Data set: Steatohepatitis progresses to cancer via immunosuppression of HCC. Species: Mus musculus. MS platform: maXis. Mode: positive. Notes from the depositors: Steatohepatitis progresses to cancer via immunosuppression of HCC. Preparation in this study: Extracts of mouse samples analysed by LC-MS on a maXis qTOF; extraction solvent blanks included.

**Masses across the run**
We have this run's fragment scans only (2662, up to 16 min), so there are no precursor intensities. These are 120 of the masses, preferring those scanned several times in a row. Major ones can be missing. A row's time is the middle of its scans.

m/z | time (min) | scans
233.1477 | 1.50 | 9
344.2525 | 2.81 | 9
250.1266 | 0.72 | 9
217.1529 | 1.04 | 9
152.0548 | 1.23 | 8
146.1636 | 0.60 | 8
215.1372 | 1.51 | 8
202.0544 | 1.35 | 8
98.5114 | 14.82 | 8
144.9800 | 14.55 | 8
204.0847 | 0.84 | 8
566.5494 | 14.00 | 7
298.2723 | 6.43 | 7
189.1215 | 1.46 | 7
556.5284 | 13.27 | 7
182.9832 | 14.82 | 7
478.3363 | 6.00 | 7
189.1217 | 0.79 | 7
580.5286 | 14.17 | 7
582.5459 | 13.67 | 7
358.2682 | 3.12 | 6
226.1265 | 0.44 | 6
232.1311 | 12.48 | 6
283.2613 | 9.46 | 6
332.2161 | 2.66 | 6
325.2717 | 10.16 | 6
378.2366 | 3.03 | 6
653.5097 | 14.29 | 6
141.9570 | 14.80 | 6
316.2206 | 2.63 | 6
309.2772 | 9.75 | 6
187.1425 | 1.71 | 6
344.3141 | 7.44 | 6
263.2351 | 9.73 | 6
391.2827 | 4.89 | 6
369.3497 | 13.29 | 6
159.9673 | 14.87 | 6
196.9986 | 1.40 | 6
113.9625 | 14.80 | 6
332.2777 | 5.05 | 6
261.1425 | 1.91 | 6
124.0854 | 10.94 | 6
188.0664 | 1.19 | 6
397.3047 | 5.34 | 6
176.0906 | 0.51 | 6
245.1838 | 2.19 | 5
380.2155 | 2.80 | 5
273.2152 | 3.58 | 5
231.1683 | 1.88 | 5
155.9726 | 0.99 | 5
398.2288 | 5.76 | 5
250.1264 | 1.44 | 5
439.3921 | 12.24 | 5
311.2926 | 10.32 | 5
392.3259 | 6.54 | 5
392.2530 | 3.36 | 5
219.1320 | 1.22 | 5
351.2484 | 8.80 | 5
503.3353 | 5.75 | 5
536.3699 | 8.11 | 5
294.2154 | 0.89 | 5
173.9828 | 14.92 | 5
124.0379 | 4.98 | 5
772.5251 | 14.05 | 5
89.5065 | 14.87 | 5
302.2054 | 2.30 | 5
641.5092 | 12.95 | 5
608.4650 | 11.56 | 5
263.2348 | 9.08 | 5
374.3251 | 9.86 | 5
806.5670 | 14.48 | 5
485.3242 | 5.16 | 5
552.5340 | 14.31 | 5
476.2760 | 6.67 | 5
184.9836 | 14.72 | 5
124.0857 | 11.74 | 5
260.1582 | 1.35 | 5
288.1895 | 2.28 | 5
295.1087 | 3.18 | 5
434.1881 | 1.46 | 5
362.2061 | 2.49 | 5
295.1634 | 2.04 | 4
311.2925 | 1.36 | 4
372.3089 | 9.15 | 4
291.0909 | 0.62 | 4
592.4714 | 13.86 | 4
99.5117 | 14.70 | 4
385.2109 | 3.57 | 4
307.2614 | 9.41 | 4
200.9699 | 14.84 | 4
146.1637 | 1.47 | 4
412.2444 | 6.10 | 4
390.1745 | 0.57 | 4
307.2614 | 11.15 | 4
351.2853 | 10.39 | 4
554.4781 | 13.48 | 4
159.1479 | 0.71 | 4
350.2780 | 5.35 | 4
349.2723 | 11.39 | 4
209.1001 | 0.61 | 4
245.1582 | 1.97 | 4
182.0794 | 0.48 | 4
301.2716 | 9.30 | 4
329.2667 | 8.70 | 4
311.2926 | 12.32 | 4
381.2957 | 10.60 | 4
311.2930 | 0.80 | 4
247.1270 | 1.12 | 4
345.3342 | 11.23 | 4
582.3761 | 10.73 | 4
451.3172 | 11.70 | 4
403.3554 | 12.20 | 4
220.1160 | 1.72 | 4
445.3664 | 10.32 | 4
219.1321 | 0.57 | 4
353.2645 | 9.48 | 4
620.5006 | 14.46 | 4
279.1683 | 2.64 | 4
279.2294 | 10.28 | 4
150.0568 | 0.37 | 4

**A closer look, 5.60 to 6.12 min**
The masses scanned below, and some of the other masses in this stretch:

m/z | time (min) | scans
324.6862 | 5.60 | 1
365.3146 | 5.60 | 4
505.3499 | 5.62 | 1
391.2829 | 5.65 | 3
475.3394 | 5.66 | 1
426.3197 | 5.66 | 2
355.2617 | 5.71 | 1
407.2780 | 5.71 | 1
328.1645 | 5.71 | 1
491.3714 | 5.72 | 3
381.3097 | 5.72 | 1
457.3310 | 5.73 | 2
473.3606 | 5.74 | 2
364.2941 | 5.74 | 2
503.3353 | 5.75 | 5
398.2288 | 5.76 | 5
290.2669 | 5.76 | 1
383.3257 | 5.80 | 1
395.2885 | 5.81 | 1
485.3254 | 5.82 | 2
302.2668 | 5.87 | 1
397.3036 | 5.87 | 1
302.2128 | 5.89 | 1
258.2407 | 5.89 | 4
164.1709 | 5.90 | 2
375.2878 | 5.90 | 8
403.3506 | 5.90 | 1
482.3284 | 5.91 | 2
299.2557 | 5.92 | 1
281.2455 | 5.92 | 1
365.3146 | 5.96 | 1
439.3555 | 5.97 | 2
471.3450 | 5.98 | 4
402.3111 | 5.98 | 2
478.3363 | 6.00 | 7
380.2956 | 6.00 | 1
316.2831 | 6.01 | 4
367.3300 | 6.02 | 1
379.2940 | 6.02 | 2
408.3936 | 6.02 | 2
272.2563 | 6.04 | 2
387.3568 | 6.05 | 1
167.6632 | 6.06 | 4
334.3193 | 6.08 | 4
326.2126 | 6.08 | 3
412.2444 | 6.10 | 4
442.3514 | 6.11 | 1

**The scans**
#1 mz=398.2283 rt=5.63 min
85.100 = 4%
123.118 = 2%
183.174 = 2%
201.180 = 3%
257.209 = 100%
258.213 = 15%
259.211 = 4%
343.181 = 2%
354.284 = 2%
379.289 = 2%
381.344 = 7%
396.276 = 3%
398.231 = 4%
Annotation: Lipid: LPE 12:0 (C17H36NO7P, [M+H]+).
Fragment ions: 398.231 C17H37NO7P+ (precursor); 257.209 C15H29O3+

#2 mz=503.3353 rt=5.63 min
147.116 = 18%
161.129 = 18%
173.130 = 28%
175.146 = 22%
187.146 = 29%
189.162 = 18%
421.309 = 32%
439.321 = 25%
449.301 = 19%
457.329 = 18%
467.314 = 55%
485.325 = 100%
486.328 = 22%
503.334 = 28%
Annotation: C30H47O6+; most likely C30H46O6 as [M+H]+. No structure assigned. Likely class: Prenol lipids.
Fragment ions: 503.334 C30H47O6+ (precursor); 485.325 C30H45O5+; 467.314 C30H43O4+; 457.329 C29H45O4+; 449.301 C30H41O3+; 439.321 C29H43O3+; 421.309 C29H41O2+; 189.162 C14H21+; 187.146 C14H19+; 175.146 C13H19+; 173.130 C13H17+; 161.129 C12H17+; 147.116 C11H15+

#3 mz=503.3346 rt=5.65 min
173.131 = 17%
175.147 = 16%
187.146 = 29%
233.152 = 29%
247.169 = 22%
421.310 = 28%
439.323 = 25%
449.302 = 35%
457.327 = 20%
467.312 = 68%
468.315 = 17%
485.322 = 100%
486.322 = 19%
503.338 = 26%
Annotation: C30H47O6+; most likely C30H46O6 as [M+H]+. No structure assigned.
Fragment ions: 503.338 C30H47O6+ (precursor); 485.322 C30H45O5+; 467.312 C30H43O4+; 457.327 C29H45O4+; 449.302 C30H41O3+; 421.310 C29H41O2+; 247.169 C16H23O2+; 233.152 C15H21O2+; 187.146 C14H19+; 175.147 C13H19+; 173.131 C13H17+

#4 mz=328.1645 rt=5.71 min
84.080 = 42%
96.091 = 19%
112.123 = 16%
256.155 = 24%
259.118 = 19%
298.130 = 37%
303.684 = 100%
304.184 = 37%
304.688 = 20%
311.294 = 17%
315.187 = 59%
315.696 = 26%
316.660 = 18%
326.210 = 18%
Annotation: Low-mass fragments fit 84.080 C5H10N+.

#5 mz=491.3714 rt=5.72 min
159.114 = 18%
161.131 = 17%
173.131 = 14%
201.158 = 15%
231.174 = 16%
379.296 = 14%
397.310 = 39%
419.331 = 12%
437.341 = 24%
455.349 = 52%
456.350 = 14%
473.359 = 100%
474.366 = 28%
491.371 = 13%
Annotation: C30H51O5+; most likely C30H50O5 as [M+H]+. No structure assigned.
Fragment ions: 491.371 C30H51O5+ (precursor); 473.359 C30H49O4+; 455.349 C30H47O3+; 437.341 C30H45O2+; 419.331 C30H43O+; 397.310 C27H41O2+; 379.296 C27H39O+; 231.174 C16H23O+; 173.131 C13H17+; 161.131 C12H17+; 159.114 C12H15+

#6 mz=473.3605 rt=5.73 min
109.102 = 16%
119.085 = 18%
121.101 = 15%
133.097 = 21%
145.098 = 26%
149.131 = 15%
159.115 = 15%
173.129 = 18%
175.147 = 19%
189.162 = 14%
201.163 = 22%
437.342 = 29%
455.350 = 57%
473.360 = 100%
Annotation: Elutes with scan 5, and the two masses fit one molecule, C30H50O5, as [M+H]+ there and [M+H-H2O]+ here. That would make the ion C30H49O4+.
Fragment ions: 473.360 C30H49O4+ (precursor); 455.350 C30H47O3+; 437.342 C30H45O2+; 201.163 C15H21+; 189.162 C14H21+; 175.147 C13H19+; 173.129 C13H17+; 159.115 C12H15+; 149.131 C11H17+; 145.098 C11H13+; 121.101 C9H13+; 119.085 C9H11+; 109.102 C8H13+
Structure candidates for C30H48O4 [M+H]+, most likely first: CC1(C)CCC23COC4(C=CC5C6(C)CCC(O)C(C)(CO)C6CCC5(C)C4(C)CC2O)C3C1 8%; Lycernuic ketone c, CC12CCC3C(C)(CO)C(O)CCC3(C)C1CCC1C(=CC(=O)C3C(C)(C)C(O)CCC13C)C2 3%; none of these 89%

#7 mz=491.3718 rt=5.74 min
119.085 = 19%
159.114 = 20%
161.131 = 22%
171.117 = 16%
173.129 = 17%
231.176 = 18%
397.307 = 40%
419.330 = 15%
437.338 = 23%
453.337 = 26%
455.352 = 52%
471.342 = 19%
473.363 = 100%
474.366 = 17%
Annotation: C30H51O5+; most likely C30H50O5 as [M+H]+. No structure assigned.
Fragment ions: 473.363 C30H49O4+; 455.352 C30H47O3+; 437.338 C30H45O2+; 419.330 C30H43O+; 397.307 C27H41O2+; 171.117 C13H15+; 161.131 C12H17+; 159.114 C12H15+; 119.085 C9H11+

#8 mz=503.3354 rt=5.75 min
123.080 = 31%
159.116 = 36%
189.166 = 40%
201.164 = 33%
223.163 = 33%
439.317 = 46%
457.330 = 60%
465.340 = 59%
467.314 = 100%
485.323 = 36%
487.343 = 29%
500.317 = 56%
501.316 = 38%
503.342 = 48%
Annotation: The ion is C30H47O6+.

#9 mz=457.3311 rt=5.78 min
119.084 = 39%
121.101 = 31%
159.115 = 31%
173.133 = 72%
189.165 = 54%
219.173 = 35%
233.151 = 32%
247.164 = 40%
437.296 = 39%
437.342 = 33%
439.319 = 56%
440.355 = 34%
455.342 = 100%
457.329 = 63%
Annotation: The ion is C29H45O4+. A better scan would help confirm this.

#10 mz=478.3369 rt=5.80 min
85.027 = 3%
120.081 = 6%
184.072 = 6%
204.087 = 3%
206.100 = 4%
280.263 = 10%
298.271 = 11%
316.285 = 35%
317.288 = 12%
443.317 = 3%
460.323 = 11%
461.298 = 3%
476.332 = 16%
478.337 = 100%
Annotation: A weak lead: HexCer 18:0;O2, C24H47NO8, [M+H]+.
Fragment ions: 478.337 C24H48NO8+ (precursor); 460.323 C24H46NO7+; 316.285 C18H38NO3+; 298.271 C18H36NO2+; 280.263 C18H34NO+; 206.100 C8H16NO5+; 120.081 C8H10N+; 85.027 C4H5O2+

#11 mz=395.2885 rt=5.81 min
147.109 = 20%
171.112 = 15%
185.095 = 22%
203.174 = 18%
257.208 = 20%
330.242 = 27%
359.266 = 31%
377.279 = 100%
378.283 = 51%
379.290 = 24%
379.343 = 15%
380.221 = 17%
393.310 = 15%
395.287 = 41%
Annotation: Best ion formula, uncertain: C22H39N2O4+.
Fragment ions: 395.287 C22H39N2O4+ (precursor); 377.279 C22H37N2O3+; 359.266 C22H35N2O2+; 330.242 C21H32NO2+; 257.208 C15H29O3+; 203.174 C10H23N2O2+; 185.095 C13H13O+; 171.112 C8H15N2O2+

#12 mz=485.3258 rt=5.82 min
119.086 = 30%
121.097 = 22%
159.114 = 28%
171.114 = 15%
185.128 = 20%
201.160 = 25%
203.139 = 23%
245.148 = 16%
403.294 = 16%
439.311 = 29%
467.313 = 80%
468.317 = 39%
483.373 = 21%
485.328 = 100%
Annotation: Precursor loses H2O to 467.313.

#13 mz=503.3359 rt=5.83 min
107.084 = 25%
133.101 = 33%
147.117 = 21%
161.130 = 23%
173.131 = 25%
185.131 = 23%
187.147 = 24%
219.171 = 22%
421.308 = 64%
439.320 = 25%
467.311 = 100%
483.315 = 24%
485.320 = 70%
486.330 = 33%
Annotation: C30H47O6+; most likely C30H46O6 as [M+H]+. No structure assigned.
Fragment ions: 485.320 C30H45O5+; 467.311 C30H43O4+; 439.320 C29H43O3+; 421.308 C29H41O2+; 219.171 C15H23O+; 187.147 C14H19+; 185.131 C14H17+; 173.131 C13H17+; 161.130 C12H17+; 147.117 C11H15+; 133.101 C10H13+; 107.084 C8H11+

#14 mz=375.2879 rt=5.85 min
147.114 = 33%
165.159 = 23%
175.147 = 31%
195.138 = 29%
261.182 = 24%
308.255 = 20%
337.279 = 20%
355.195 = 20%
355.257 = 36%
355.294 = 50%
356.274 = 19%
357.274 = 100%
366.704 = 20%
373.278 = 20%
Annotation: Best ion formula, uncertain: C24H39O3+. Much of the strong signal is not assigned to this ion.

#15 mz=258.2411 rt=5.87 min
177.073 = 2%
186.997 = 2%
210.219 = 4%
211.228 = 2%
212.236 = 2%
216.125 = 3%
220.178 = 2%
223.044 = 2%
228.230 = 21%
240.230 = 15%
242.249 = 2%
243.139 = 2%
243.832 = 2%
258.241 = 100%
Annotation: C15H32NO2+; most likely C15H31NO2 as [M+H]+. No structure assigned.
Fragment ions: 258.241 C15H32NO2+ (precursor); 240.230 C15H30NO+; 228.230 C14H30NO+; 212.236 C14H30N+; 210.219 C14H28N+

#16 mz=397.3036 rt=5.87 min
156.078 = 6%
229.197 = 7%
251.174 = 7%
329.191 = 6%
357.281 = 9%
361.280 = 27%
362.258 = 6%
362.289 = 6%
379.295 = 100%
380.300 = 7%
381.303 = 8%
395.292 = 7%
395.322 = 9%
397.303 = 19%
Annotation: C22H41N2O4+; most likely C22H40N2O4 as [M+H]+. No structure assigned.
Fragment ions: 397.303 C22H41N2O4+ (precursor); 379.295 C22H39N2O3+; 361.280 C22H37N2O2+; 251.174 C14H23N2O2+; 156.078 C11H10N+

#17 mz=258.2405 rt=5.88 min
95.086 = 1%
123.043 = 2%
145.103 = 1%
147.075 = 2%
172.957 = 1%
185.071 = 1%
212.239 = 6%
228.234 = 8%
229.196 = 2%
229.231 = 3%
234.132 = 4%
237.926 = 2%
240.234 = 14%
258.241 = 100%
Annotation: Best ion formula, uncertain: C15H32NO2+.

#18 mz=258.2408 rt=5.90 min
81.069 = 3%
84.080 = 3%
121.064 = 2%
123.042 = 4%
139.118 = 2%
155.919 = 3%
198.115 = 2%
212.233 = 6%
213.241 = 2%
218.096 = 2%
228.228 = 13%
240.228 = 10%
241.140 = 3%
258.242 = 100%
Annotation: Best ion formula, uncertain: C15H32NO2+.

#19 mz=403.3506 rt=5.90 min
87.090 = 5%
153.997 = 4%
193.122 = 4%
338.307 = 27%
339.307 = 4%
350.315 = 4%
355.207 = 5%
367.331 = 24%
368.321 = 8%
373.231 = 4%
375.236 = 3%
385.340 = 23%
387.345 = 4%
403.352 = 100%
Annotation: Precursor loses H2O to 385.340, 2 H2O to 367.331. Low-mass fragments fit 87.090 C4H11N2+.

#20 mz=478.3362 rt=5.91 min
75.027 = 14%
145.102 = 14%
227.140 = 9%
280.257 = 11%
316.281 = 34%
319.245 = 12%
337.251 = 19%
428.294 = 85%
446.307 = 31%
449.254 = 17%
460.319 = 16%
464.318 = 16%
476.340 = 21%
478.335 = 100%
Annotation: C24H48NO8+; most likely C24H47NO8 as [M+H]+. No structure assigned. A better scan would help confirm this.
Fragment ions: 478.335 C24H48NO8+ (precursor); 464.318 C23H46NO8+; 460.319 C24H46NO7+; 446.307 C23H44NO7+; 428.294 C23H42NO6+; 319.245 C17H35O5+; 316.281 C18H38NO3+; 227.140 C16H19O+

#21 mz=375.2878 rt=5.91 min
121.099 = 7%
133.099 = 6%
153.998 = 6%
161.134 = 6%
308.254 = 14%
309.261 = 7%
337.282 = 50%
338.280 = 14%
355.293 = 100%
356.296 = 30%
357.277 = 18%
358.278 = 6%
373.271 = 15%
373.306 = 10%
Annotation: Best ion formula, uncertain: C24H39O3+. Much of the strong signal is not assigned to this ion.

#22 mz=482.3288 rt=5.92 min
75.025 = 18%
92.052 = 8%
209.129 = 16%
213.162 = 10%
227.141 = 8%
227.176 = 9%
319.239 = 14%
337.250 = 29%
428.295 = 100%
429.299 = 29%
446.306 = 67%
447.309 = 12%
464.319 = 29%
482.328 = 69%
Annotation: [M+H]+ of C27H47NO4S; a weak lead is CSCCNC(=O)CCC(C)C1CCC2C3C(O)CC4CC(O)CCC4(C)C3CC(O)C12C or something close to it. Likely class: Steroids and steroid derivatives.
Fragment ions: 482.328 C27H48NO4S+ (precursor); 464.319 C27H46NO3S+; 446.306 C27H44NO2S+; 428.295 C27H42NOS+; 319.239 C24H31+; 227.176 C17H23+; 227.141 C16H19O+; 213.162 C16H21+; 209.129 C16H17+; 92.052 C3H10NS+; 75.025 C3H7S+
Structure candidates for C27H47NO4S [M+H]+, most likely first: CSCCNC(=O)CCC(C)C1CCC2C3C(O)CC4CC(O)CCC4(C)C3CC(O)C12C 41%; CSCCNC(=O)CCC(C)C1CCC2C3C(O)C(O)C4CC(O)CCC4(C)C3CCC12C 12%; none of these 47%

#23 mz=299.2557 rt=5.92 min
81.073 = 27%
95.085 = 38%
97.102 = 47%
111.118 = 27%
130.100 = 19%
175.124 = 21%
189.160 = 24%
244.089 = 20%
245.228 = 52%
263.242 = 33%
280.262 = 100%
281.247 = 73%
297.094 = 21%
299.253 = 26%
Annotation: Best ion formula, uncertain: C18H35O3+. Much of the strong signal is not assigned to this ion.

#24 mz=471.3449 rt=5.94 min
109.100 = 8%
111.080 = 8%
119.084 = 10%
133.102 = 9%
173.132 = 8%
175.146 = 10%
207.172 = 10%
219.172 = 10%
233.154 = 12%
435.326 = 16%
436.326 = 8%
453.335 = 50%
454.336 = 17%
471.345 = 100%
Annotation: C30H47O4+; most likely C30H46O4 as [M+H]+. No structure assigned.
Fragment ions: 471.345 C30H47O4+ (precursor); 453.335 C30H45O3+; 435.326 C30H43O2+; 219.172 C15H23O+; 207.172 C14H23O+; 175.146 C13H19+; 173.132 C13H17+; 133.102 C10H13+; 119.084 C9H11+; 111.080 C7H11O+; 109.100 C8H13+

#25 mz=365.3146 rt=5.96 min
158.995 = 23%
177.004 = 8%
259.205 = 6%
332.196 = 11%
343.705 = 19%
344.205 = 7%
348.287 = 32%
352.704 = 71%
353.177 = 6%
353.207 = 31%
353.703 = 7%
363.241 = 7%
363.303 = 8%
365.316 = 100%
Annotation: Precursor loses NH3 to 348.287.

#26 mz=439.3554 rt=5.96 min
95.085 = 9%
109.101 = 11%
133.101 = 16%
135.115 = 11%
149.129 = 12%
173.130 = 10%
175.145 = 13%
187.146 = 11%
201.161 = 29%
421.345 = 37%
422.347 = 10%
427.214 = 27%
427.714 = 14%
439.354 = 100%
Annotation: The ion is C30H47O2+.
Fragment ions: 439.354 C30H47O2+ (precursor); 421.345 C30H45O+; 201.161 C15H21+; 187.146 C14H19+; 175.145 C13H19+; 173.130 C13H17+; 135.115 C10H15+; 133.101 C10H13+; 109.101 C8H13+; 95.085 C7H11+

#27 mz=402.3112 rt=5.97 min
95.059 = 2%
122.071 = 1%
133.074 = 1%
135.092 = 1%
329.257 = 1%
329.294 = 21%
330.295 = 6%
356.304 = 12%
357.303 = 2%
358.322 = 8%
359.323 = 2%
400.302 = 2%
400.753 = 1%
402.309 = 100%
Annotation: C24H40N3O2+; most likely C24H39N3O2 as [M+H]+. No structure assigned.
Fragment ions: 402.309 C24H40N3O2+ (precursor); 358.322 C23H40N3+; 356.304 C23H38N3+; 329.294 C22H37N2+; 329.257 C21H33N2O+; 135.092 C8H11N2+; 133.074 C8H9N2+; 122.071 C6H8N3+; 95.059 C5H7N2+

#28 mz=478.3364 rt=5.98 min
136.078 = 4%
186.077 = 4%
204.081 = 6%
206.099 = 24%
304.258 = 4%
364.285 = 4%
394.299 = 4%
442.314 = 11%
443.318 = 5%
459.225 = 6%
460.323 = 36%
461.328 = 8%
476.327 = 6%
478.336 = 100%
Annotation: Precursor loses H2O to 460.323, 2 H2O to 442.314.

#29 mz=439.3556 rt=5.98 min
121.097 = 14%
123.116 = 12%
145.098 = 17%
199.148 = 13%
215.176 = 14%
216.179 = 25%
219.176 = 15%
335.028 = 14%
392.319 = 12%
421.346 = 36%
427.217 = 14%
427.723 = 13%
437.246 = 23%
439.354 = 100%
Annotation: Best ion formula, uncertain: C30H47O2+.

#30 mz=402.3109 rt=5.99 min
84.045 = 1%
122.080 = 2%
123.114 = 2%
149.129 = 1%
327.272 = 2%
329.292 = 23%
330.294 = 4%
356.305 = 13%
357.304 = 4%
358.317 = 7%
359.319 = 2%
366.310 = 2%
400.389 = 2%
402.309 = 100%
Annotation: C24H40N3O2+; most likely C24H39N3O2 as [M+H]+. No structure assigned.
Fragment ions: 402.309 C24H40N3O2+ (precursor); 358.317 C23H40N3+; 356.305 C23H38N3+; 329.292 C22H37N2+; 149.129 C6H17N2O2+; 84.045 C4H6NO+

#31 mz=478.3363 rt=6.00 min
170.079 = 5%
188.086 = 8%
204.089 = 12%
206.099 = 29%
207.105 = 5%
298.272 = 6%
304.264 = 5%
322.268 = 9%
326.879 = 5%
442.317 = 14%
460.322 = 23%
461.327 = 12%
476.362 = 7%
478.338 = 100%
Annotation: C24H48NO8+; most likely C24H47NO8 as [M+H]+. No structure assigned. A better scan would help confirm this.
Fragment ions: 478.338 C24H48NO8+ (precursor); 460.322 C24H46NO7+; 442.317 C24H44NO6+; 298.272 C18H36NO2+; 206.099 C8H16NO5+; 170.079 C8H12NO3+

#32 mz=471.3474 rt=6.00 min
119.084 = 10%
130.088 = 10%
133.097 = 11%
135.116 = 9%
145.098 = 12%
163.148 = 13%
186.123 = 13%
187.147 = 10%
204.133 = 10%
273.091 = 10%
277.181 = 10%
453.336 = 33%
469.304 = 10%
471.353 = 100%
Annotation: Precursor loses H2O to 453.336. Low-mass fragments fit 163.148 C12H19+, 135.116 C10H15+.

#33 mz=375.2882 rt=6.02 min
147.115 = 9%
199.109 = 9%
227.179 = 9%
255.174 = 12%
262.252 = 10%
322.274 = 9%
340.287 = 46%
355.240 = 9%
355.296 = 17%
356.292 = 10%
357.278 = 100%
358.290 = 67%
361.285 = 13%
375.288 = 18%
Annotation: Best ion formula, uncertain: C24H39O3+.

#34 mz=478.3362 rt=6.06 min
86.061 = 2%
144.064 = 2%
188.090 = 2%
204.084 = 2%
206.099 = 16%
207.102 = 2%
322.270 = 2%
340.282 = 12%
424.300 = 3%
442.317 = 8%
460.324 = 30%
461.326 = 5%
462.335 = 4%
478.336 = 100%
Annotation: Precursor loses H2O to 460.324, 2 H2O to 442.317. Formula candidates: C24H48NO8+, score 0.89. Top candidate: [M+H]+ of C24H47NO8. Under C24H48NO8+: peaks explained: 460.324 C24H46NO7+, 442.317 C24H44NO6+, 340.282 C20H38NO3+, 206.099 C8H16NO5+, 204.084 C8H14NO5+, 188.090 C8H14NO4+, 144.064 C6H10NO3+, 86.061 C4H8NO+.

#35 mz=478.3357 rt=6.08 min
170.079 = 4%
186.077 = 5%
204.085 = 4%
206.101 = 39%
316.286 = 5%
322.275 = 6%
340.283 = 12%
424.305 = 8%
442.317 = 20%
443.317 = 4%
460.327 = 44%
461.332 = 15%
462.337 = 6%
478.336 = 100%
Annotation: Precursor loses H2O to 460.327, 3 H2O to 424.305, C6H10O5 to 316.286.

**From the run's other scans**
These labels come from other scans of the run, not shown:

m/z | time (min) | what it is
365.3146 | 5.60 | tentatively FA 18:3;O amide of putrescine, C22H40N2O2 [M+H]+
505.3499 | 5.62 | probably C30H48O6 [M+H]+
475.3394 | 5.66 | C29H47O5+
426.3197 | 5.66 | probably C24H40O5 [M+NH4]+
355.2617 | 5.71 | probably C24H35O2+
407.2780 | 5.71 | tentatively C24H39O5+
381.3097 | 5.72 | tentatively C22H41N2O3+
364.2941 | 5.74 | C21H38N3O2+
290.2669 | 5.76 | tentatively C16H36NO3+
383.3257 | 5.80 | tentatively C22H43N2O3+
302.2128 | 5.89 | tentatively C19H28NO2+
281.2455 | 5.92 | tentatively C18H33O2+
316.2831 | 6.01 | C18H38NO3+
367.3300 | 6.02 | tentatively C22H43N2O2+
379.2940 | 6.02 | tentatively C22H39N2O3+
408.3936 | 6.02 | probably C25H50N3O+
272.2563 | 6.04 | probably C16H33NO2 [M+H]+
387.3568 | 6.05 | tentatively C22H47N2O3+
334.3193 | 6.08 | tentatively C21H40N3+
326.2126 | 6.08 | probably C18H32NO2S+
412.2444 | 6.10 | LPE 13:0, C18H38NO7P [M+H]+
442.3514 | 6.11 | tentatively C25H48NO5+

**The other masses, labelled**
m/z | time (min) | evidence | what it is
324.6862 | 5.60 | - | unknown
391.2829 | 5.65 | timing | probably [M+H-H2O]+ of the molecule that gives 426.3197 (C24H40O5)
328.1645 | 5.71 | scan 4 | unknown
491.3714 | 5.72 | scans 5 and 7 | probably C30H50O5 [M+H]+
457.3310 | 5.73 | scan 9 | probably C29H45O4+
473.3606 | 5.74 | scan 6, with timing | probably [M+H-H2O]+ of the molecule that gives 491.3714 (C30H50O5)
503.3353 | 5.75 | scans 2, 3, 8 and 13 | probably C30H46O6 [M+H]+
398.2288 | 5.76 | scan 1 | LPE 12:0, C17H36NO7P [M+H]+
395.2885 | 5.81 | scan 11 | tentatively C22H39N2O4+
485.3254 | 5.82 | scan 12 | unknown
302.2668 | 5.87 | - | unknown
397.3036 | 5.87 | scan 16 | probably C22H40N2O4 [M+H]+
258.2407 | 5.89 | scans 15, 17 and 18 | probably C15H31NO2 [M+H]+
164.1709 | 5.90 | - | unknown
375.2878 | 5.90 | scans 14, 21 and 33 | tentatively C24H39O3+ (the spectrum may be mixed)
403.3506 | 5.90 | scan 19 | unknown
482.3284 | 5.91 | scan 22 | tentatively CSCCNC(=O)CCC(C)C1CCC2C3C(O)CC4CC(O)CCC4(C)C3CC(O)C12C or an isomer, C27H47NO4S [M+H]+
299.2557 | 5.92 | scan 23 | tentatively C18H35O3+ (the spectrum may be mixed)
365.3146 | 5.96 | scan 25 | unknown
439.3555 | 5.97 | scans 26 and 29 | C30H47O2+
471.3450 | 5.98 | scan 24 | probably C30H46O4 [M+H]+
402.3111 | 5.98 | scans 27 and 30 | probably C24H39N3O2 [M+H]+
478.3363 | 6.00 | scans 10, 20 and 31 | tentatively HexCer 18:0;O2, C24H47NO8 [M+H]+
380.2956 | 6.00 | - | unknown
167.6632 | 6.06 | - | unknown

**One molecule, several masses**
- At 5.66 min, 2 masses probably come from one molecule, C24H40O5: 426.3197 [M+NH4]+ and 391.2829 [M+H-H2O]+.
- At 5.72 min, 2 masses probably come from one molecule, C30H50O5: 491.3714 [M+H]+ and 473.3606 [M+H-H2O]+.